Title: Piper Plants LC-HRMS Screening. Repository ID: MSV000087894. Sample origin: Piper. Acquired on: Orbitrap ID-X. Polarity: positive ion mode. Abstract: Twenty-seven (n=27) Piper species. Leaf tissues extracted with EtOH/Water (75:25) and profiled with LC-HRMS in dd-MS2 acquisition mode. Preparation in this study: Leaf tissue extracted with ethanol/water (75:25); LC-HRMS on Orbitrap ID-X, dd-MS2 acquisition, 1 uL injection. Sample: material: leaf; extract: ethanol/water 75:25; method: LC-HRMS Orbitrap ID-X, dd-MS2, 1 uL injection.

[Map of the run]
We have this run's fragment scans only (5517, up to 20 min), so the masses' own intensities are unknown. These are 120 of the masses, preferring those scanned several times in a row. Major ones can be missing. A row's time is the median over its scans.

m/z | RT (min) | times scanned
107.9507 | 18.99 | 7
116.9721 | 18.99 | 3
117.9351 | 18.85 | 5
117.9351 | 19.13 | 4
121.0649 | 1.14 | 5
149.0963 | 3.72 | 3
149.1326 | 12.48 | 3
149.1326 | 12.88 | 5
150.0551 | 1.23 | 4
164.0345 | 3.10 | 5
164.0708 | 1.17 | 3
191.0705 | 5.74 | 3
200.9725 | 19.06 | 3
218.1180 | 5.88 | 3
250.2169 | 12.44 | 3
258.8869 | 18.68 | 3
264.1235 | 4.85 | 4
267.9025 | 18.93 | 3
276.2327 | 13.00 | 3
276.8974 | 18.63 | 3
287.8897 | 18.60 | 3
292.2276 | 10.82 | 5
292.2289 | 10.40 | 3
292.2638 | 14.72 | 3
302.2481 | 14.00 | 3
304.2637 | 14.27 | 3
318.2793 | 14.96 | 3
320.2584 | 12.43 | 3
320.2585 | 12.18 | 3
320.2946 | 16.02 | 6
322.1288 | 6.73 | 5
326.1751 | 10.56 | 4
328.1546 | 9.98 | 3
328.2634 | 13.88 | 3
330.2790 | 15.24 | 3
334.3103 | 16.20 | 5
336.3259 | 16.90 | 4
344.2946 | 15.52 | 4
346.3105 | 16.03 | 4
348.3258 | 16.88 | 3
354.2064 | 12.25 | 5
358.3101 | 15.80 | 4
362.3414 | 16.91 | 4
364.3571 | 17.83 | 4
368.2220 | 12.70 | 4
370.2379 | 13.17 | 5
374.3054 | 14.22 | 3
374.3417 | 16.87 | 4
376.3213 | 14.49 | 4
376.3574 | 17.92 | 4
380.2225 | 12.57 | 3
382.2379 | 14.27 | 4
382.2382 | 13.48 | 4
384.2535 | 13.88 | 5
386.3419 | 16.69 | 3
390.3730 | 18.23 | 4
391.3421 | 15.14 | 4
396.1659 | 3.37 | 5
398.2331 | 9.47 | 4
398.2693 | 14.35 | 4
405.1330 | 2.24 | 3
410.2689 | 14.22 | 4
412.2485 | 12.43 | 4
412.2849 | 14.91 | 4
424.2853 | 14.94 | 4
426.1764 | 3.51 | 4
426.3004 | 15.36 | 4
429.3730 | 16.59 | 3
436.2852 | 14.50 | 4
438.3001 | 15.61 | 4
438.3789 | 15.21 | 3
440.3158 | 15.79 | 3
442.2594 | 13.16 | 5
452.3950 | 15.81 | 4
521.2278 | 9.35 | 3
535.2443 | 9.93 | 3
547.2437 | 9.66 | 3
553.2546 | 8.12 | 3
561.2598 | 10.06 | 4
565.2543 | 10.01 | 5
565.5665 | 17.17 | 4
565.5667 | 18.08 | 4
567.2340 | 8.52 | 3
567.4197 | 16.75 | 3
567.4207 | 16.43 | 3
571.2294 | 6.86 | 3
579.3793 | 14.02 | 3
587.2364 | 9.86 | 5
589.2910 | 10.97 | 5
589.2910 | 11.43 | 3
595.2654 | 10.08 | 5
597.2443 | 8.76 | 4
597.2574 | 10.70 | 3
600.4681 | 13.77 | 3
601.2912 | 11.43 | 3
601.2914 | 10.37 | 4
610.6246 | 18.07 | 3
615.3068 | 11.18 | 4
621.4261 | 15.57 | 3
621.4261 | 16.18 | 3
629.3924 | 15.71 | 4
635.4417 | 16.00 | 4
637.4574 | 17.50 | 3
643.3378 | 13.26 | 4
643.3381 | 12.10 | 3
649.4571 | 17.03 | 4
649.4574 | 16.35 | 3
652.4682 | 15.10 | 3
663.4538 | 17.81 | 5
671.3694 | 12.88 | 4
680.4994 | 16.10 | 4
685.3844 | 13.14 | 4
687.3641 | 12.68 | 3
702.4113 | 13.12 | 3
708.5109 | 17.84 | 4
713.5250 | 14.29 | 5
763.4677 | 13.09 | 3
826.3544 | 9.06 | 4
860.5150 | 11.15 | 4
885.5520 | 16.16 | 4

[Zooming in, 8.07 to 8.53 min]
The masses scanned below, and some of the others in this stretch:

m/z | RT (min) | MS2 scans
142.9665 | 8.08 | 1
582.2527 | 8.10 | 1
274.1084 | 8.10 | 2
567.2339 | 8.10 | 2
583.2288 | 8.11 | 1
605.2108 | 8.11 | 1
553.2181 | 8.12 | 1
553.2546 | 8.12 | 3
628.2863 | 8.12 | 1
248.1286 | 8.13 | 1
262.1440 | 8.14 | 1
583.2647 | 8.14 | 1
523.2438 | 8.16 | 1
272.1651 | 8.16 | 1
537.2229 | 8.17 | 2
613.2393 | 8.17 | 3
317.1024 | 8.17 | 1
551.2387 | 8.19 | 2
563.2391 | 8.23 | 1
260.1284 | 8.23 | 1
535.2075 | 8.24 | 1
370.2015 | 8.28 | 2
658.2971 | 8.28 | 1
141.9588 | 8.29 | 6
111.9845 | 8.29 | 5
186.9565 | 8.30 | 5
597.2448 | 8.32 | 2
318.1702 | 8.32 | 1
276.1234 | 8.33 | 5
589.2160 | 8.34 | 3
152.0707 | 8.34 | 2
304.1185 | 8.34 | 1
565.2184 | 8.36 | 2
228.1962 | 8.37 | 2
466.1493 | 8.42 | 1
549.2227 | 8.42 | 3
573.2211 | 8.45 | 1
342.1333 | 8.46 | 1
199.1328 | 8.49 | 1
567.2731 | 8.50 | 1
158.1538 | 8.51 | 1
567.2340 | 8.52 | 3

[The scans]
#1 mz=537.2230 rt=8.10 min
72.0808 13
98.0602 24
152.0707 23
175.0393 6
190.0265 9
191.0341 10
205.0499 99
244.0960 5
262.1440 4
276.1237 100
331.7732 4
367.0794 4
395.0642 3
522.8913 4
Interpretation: Likely formula C29H32N2O8 ([M+H]+, ion C29H33N2O8+). (p = 0.90).
Assigned peaks:
276.1237 C15H18NO4+
262.1440 C15H20NO3+
244.0960 C14H14NO3+
205.0499 C11H9O4+
191.0341 C10H7O4+
175.0393 C10H7O3+
152.0707 C8H10NO2+
98.0602 C5H8NO+
72.0808 C4H10N+

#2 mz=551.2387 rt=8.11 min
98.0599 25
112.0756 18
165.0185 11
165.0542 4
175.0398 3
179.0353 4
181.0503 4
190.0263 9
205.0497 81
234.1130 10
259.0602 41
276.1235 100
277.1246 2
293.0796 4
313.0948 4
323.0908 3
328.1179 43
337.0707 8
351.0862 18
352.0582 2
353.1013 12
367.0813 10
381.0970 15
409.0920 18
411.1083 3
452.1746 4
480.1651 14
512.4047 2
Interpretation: The ion is C30H35N2O8+. (p = 0.97). Likely class: Benzodioxoles.
Assigned peaks:
480.1651 C26H26NO8+ loss of C4H9N
409.0920 C22H17O8+
381.0970 C21H17O7+
367.0813 C20H15O7+
353.1013 C20H17O6+
351.0862 C20H15O6+
337.0707 C19H13O6+
328.1179 C18H18NO5+
293.0796 C18H13O4+
276.1235 C15H18NO4+
259.0602 C14H11O5+
234.1130 C13H16NO3+
205.0497 C11H9O4+
181.0503 C9H9O4+
165.0542 C9H9O3+
165.0185 C8H5O4+
112.0756 C6H10NO+
98.0599 C5H8NO+

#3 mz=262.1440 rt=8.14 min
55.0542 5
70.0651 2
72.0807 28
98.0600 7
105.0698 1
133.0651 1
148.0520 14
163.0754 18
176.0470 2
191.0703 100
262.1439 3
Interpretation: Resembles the [M+H]+ spectrum of Piperlotine A (COc1ccc(C=CC(=O)N2CCCC2)cc1, m/z 232.1332); the precursor differs by +CH2O. Ion C15H20NO3+, neutral C15H19NO3. The scaffold is a hypothesis.
Assigned peaks:
262.1439 precursor
191.0703 C11H11O3+ loss of C4H9N
163.0754 C10H11O2+ loss of C5H9NO
148.0520 C9H8O2+•
133.0651 C9H9O+
105.0698 C8H9+
98.0600 C5H8NO+
72.0807 C4H10N+
70.0651 C4H8N+
55.0542 C4H7+

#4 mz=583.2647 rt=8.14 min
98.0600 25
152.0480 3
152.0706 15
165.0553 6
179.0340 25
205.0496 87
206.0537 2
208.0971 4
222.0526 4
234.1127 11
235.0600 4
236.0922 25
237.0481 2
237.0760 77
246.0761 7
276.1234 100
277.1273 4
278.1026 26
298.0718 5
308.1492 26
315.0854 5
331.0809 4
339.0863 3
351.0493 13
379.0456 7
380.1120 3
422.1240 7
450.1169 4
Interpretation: Small ions: 152.0706 C8H10NO2+, 98.0600 C5H8NO+. Candidate ion formulas, none certain: C31H39N2O9+ 0.10. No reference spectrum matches.

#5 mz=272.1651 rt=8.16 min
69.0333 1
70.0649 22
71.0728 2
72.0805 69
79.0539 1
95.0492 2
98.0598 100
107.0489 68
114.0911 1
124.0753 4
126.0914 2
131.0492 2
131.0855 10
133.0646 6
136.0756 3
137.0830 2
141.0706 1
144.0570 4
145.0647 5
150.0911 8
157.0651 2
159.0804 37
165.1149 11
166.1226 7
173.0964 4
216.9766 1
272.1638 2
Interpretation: Likely formula C17H21NO2 ([M+H]+, ion C17H22NO2+). (p = 0.76).
Assigned peaks:
272.1638 precursor
173.0964 C12H13O+ loss of C5H9NO
166.1226 C10H16NO+
165.1149 C10H15NO+•
159.0804 C11H11O+
150.0911 C9H12NO+
145.0647 C10H9O+
133.0646 C9H9O+
131.0855 C10H11+
124.0753 C7H10NO+
107.0489 C7H7O+
98.0598 C5H8NO+
72.0805 C4H10N+
70.0649 C4H8N+
Structure candidates for C17H21NO2 [M+H]+, most likely first:
O=C(C=CC=CCCc1ccc(O)cc1)N1CCCC1 (in silico), p=0.15
none of these, p=0.85

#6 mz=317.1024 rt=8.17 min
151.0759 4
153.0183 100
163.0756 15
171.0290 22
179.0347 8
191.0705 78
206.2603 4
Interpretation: Likely formula C17H16O6 ([M+H]+, ion C17H17O6+). (p = 1.00).
Assigned peaks:
191.0705 C11H11O3+
179.0347 C9H7O4+
171.0290 C7H7O5+
163.0756 C10H11O2+
153.0183 C7H5O4+
151.0759 C9H11O2+
Structure candidates for C17H16O6 [M+H]+, most likely first:
COc1ccc(C=CC(=O)c2c(O)cc(O)cc2O)cc1OC, p=0.12
5,7-Dihydroxy-3',4'-dimethoxyflavanone, COc1ccc(C2CC(=O)c3c(O)cc(O)cc3O2)cc1OC, p=0.07
none of these, p=0.81

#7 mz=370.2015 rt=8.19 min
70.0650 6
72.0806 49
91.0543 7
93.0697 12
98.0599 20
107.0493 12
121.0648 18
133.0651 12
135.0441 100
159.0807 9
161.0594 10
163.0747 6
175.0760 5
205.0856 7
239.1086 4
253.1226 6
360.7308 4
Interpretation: The ion is C22H28NO4+. (p = 1.00).
Assigned peaks:
253.1226 C17H17O2+
205.0856 C12H13O3+
175.0760 C11H11O2+
163.0747 C10H11O2+
161.0594 C10H9O2+
159.0807 C11H11O+
135.0441 C8H7O2+
133.0651 C9H9O+
121.0648 C8H9O+
107.0493 C7H7O+
98.0599 C5H8NO+
93.0697 C7H9+
91.0543 C7H7+
72.0806 C4H10N+
70.0650 C4H8N+

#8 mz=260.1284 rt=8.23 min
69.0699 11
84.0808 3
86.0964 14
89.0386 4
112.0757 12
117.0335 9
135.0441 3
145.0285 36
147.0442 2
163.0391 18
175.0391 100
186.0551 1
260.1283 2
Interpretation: Ilepcimide, C15H17NO3, [M+H]+, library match (level 2). SMILES O=C(C=Cc1ccc2c(c1)OCO2)N1CCCCC1.
Assigned peaks:
260.1283 precursor
175.0391 C10H7O3+ from *C(=O)C=Cc1ccc2c(c1)OCO2
163.0391 C9H7O3+ caffeoyl acylium
147.0442 C9H7O2+ coumaroyl acylium
145.0285 C9H5O2+
135.0441 C8H7O2+
117.0335 C8H5O+
112.0757 C6H10NO+ from *C(=O)N1CCCCC1
89.0386 C7H5+
86.0964 C5H12N+ from *N1CCCCC1
84.0808 C5H10N+ tetrahydropyridinium (piperidine type)
69.0699 C5H9+

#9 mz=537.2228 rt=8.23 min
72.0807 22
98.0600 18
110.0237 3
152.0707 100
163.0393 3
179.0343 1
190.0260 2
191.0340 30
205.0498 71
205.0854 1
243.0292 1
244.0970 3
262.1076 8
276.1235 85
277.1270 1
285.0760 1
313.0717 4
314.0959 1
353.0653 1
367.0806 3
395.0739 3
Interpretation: Likely formula C29H32N2O8 ([M+H]+, ion C29H33N2O8+). (p = 0.91). Likely class: Benzodioxoles.
Assigned peaks:
313.0717 C17H13O6+
276.1235 C15H18NO4+
262.1076 C14H16NO4+
205.0498 C11H9O4+
191.0340 C10H7O4+
152.0707 C8H10NO2+
98.0600 C5H8NO+
72.0807 C4H10N+

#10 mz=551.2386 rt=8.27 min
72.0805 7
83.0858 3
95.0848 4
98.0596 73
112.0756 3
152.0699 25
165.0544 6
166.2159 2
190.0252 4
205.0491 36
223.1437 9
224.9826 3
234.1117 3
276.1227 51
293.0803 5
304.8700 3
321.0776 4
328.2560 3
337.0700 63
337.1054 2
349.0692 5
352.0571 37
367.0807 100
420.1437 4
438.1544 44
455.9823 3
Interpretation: The ion is C30H35N2O8+. (p = 0.94).
Assigned peaks:
438.1544 C24H24NO7+
420.1437 C24H22NO6+
367.0807 C20H15O7+
352.0571 C19H12O7+•
349.0692 C20H13O6+
337.0700 C19H13O6+
293.0803 C18H13O4+
276.1227 C15H18NO4+
223.1437 C12H19N2O2+
205.0491 C11H9O4+
165.0544 C9H9O3+
152.0699 C8H10NO2+
98.0596 C5H8NO+
72.0805 C4H10N+

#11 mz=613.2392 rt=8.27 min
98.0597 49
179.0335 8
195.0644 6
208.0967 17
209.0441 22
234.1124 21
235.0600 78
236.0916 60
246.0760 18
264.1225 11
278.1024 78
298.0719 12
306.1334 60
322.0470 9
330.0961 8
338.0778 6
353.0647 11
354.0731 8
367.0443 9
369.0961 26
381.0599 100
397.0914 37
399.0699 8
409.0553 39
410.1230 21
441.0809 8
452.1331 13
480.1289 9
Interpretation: Likely formula C31H36N2O11 ([M+H]+, ion C31H37N2O11+). (p = 0.78).
Assigned peaks:
480.1289 C25H22NO9+
452.1331 C24H22NO8+
441.0809 C22H17O10+
410.1230 C22H20NO7+
409.0553 C21H13O9+
399.0699 C20H15O9+
397.0914 C21H17O8+
381.0599 C20H13O8+
369.0961 C20H17O7+
367.0443 C19H11O8+
353.0647 C19H13O7+
330.0961 C17H16NO6+
306.1334 C16H20NO5+
298.0719 C16H12NO5+
278.1024 C14H16NO5+
264.1225 C14H18NO4+
246.0760 C13H12NO4+
236.0916 C12H14NO4+
235.0600 C12H11O5+
234.1124 C13H16NO3+
209.0441 C10H9O5+
208.0967 C11H14NO3+
195.0644 C10H11O4+
179.0335 C9H7O4+
98.0597 C5H8NO+

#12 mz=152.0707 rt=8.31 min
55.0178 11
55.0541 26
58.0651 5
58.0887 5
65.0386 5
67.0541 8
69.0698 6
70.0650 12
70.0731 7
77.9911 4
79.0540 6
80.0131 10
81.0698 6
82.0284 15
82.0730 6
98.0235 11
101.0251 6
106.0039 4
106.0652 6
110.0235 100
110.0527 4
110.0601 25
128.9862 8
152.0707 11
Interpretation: The ion is C8H10NO2+. (p = 1.00).
Assigned peaks:
152.0707 precursor
110.0601 C6H8NO+ loss of C2H2O
110.0235 C5H4NO2+ loss of C3H6
106.0652 C7H8N+ loss of CH2O2
98.0235 C4H4NO2+ loss of C4H6
82.0284 C4H4NO+ loss of C4H6O
81.0698 C6H9+ loss of C2HNO2
80.0131 C4H2NO+ loss of C4H8O
79.0540 C6H7+ loss of C2H3NO2
70.0650 C4H8N+ loss of C4H2O2
69.0698 C5H9+ loss of C3HNO2
67.0541 C5H7+ loss of C3H3NO2
65.0386 C5H5+ loss of C3H5NO2
55.0541 C4H7+ loss of C4H3NO2
55.0178 C3H3O+ loss of C5H7NO

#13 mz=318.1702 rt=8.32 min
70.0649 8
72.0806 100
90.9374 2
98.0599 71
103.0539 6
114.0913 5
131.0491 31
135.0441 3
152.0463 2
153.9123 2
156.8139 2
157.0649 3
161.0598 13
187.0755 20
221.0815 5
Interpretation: The ion is C18H24NO4+. (p = 0.99). Likely class: Benzodioxoles.
Assigned peaks:
221.0815 C12H13O4+ loss of C6H11N
187.0755 C12H11O2+
161.0598 C10H9O2+
131.0491 C9H7O+
114.0913 C6H12NO+
103.0539 C8H7+
98.0599 C5H8NO+
72.0806 C4H10N+
70.0649 C4H8N+

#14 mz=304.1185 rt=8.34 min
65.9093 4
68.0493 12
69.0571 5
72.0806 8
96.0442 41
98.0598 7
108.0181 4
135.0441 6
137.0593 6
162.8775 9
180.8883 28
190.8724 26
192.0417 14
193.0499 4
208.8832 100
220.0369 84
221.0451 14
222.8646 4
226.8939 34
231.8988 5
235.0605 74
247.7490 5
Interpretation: The ion is C16H18NO5+. (p = 0.96).
Assigned peaks:
235.0605 C12H11O5+ loss of C4H7N
221.0451 C11H9O5+ loss of C5H9N
220.0369 C11H8O5+•
193.0499 C10H9O4+
192.0417 C10H8O4+•
137.0593 C8H9O2+
135.0441 C8H7O2+
98.0598 C5H8NO+
96.0442 C5H6NO+
72.0806 C4H10N+
68.0493 C4H6N+

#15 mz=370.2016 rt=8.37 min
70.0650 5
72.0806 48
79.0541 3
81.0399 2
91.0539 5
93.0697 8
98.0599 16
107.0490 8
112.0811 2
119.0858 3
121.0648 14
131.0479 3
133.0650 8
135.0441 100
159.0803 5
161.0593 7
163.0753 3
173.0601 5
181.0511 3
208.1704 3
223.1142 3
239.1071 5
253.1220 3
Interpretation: The ion is C22H28NO4+. (p = 1.00). Likely class: Benzodioxoles.
Assigned peaks:
239.1071 C16H15O2+
173.0601 C11H9O2+
161.0593 C10H9O2+
159.0803 C11H11O+
135.0441 C8H7O2+
133.0650 C9H9O+
121.0648 C8H9O+
107.0490 C7H7O+
98.0599 C5H8NO+
93.0697 C7H9+
91.0539 C7H7+
72.0806 C4H10N+
70.0650 C4H8N+

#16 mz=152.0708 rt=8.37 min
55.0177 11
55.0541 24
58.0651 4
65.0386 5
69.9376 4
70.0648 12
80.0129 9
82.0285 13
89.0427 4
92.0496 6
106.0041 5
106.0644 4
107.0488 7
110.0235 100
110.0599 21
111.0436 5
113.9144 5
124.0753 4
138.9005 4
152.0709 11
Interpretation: The ion is C8H10NO2+. (p = 1.00).
Assigned peaks:
152.0709 precursor
124.0753 C7H10NO+ loss of CO
111.0436 C6H7O2+ loss of C2H3N
110.0599 C6H8NO+ loss of C2H2O
110.0235 C5H4NO2+ loss of C3H6
107.0488 C7H7O+ loss of CH3NO
106.0644 C7H8N+ loss of CH2O2
92.0496 C6H6N+ loss of C2H4O2
82.0285 C4H4NO+ loss of C4H6O
80.0129 C4H2NO+ loss of C4H8O
70.0648 C4H8N+ loss of C4H2O2
65.0386 C5H5+ loss of C3H5NO2
55.0541 C4H7+ loss of C4H3NO2
55.0177 C3H3O+ loss of C5H7NO

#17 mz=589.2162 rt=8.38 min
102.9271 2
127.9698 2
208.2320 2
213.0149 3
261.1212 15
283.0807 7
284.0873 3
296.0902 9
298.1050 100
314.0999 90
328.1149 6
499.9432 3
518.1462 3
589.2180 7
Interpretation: Candidate ion formulas, none certain: C30H34N2NaO9+ 0.36. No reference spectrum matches.

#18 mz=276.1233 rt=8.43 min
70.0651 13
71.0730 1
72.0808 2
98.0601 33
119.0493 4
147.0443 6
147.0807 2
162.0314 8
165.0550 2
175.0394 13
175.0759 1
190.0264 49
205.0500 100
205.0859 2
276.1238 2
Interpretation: The ion is C15H18NO4+. (p = 1.00).
Assigned peaks:
276.1238 precursor
205.0500 C11H9O4+ loss of C4H9N
190.0264 C10H6O4+•
175.0394 C10H7O3+
147.0443 C9H7O2+
98.0601 C5H8NO+
70.0651 C4H8N+

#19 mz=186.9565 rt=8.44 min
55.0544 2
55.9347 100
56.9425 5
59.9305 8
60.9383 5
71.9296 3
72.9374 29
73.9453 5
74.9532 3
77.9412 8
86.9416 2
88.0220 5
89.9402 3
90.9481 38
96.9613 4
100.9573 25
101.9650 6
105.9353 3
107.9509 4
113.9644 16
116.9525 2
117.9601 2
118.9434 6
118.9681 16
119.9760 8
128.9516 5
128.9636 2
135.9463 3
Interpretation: Reads as inorganic or metal-containing ion. (p = 0.80)

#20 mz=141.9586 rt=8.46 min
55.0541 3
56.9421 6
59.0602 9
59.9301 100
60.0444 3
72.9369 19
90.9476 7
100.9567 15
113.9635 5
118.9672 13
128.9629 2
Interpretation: Reads as inorganic or metal-containing ion. (p = 0.80)

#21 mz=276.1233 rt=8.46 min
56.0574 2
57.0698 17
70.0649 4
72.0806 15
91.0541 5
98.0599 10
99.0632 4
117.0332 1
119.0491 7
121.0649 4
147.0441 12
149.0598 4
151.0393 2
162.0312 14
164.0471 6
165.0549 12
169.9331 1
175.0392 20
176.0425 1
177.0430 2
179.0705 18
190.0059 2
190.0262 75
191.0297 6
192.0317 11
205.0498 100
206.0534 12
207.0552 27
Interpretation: Likely formula C15H17NO4 ([M+H]+, ion C15H18NO4+). (p = 0.92).
Assigned peaks:
205.0498 C11H9O4+ loss of C4H9N
190.0262 C10H6O4+•
179.0705 C10H11O3+ loss of C5H7NO
175.0392 C10H7O3+
165.0549 C9H9O3+
162.0312 C9H6O3+•
147.0441 C9H7O2+
121.0649 C8H9O+
119.0491 C8H7O+
98.0599 C5H8NO+
91.0541 C7H7+
72.0806 C4H10N+
57.0698 C4H9+
Structure candidates for C15H17NO4 [M+H]+, most likely first:
COc1cc2c(cc1C=CC(=O)N1CCCC1)OCO2, p=0.35
COc1cc(C=CC(=O)N2CCCC2)cc2c1OCO2, p=0.04
none of these, p=0.61

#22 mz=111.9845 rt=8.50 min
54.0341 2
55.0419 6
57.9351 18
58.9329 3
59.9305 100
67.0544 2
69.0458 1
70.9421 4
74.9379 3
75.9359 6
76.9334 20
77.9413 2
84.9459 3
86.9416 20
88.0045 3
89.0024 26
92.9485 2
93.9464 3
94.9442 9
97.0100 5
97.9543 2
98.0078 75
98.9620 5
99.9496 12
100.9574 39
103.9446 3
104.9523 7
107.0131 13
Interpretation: Reads as inorganic or metal-containing ion. (p = 0.80)

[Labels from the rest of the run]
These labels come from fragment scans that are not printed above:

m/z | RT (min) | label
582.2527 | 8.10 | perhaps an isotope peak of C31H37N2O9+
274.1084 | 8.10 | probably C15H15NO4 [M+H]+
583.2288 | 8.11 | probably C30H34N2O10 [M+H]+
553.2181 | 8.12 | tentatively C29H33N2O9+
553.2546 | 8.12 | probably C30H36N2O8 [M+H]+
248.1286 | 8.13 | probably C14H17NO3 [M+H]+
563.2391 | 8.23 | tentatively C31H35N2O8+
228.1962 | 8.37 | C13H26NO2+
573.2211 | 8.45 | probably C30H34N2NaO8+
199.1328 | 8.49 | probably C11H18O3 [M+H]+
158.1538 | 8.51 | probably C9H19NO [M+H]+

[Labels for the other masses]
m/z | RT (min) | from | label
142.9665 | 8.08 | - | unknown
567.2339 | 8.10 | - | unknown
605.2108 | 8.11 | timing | probably [M+Na]+ of the molecule that gives 583.2288 (C30H34N2O10)
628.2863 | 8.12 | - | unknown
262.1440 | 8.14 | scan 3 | probably C15H19NO3 [M+H]+
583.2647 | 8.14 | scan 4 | unknown
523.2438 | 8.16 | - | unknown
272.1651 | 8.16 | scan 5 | probably C17H21NO2 [M+H]+
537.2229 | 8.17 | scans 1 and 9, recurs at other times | probably C29H32N2O8 [M+H]+ (perhaps background, or a peak's tail)
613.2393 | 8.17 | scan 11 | probably C31H36N2O11 [M+H]+
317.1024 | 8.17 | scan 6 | probably C17H16O6 [M+H]+
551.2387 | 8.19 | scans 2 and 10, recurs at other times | C30H35N2O8+ (perhaps background, or a peak's tail)
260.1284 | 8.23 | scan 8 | putatively Ilepcimide, C15H17NO3 [M+H]+
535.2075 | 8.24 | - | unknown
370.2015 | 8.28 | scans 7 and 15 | C22H28NO4+
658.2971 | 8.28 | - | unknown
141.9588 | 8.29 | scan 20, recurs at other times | probably an inorganic or metal-containing ion (perhaps background, or a peak's tail)
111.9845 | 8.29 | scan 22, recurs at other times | probably an inorganic or metal-containing ion (perhaps background, or a peak's tail)
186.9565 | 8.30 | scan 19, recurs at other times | probably an inorganic or metal-containing ion (perhaps background, or a peak's tail)
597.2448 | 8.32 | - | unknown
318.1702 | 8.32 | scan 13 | C18H24NO4+
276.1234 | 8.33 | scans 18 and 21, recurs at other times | probably C15H17NO4 [M+H]+ (perhaps background, or a peak's tail)
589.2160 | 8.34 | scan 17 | unknown
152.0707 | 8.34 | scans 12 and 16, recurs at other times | C8H10NO2+ (perhaps background, or a peak's tail)
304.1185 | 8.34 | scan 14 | C16H18NO5+
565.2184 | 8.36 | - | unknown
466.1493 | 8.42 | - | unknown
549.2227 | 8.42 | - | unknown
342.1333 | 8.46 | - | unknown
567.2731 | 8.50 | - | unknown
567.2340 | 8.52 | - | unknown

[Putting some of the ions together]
- At 8.11 min, 2 masses probably come from one molecule, C30H34N2O10: 583.2288 [M+H]+ and 605.2108 [M+Na]+.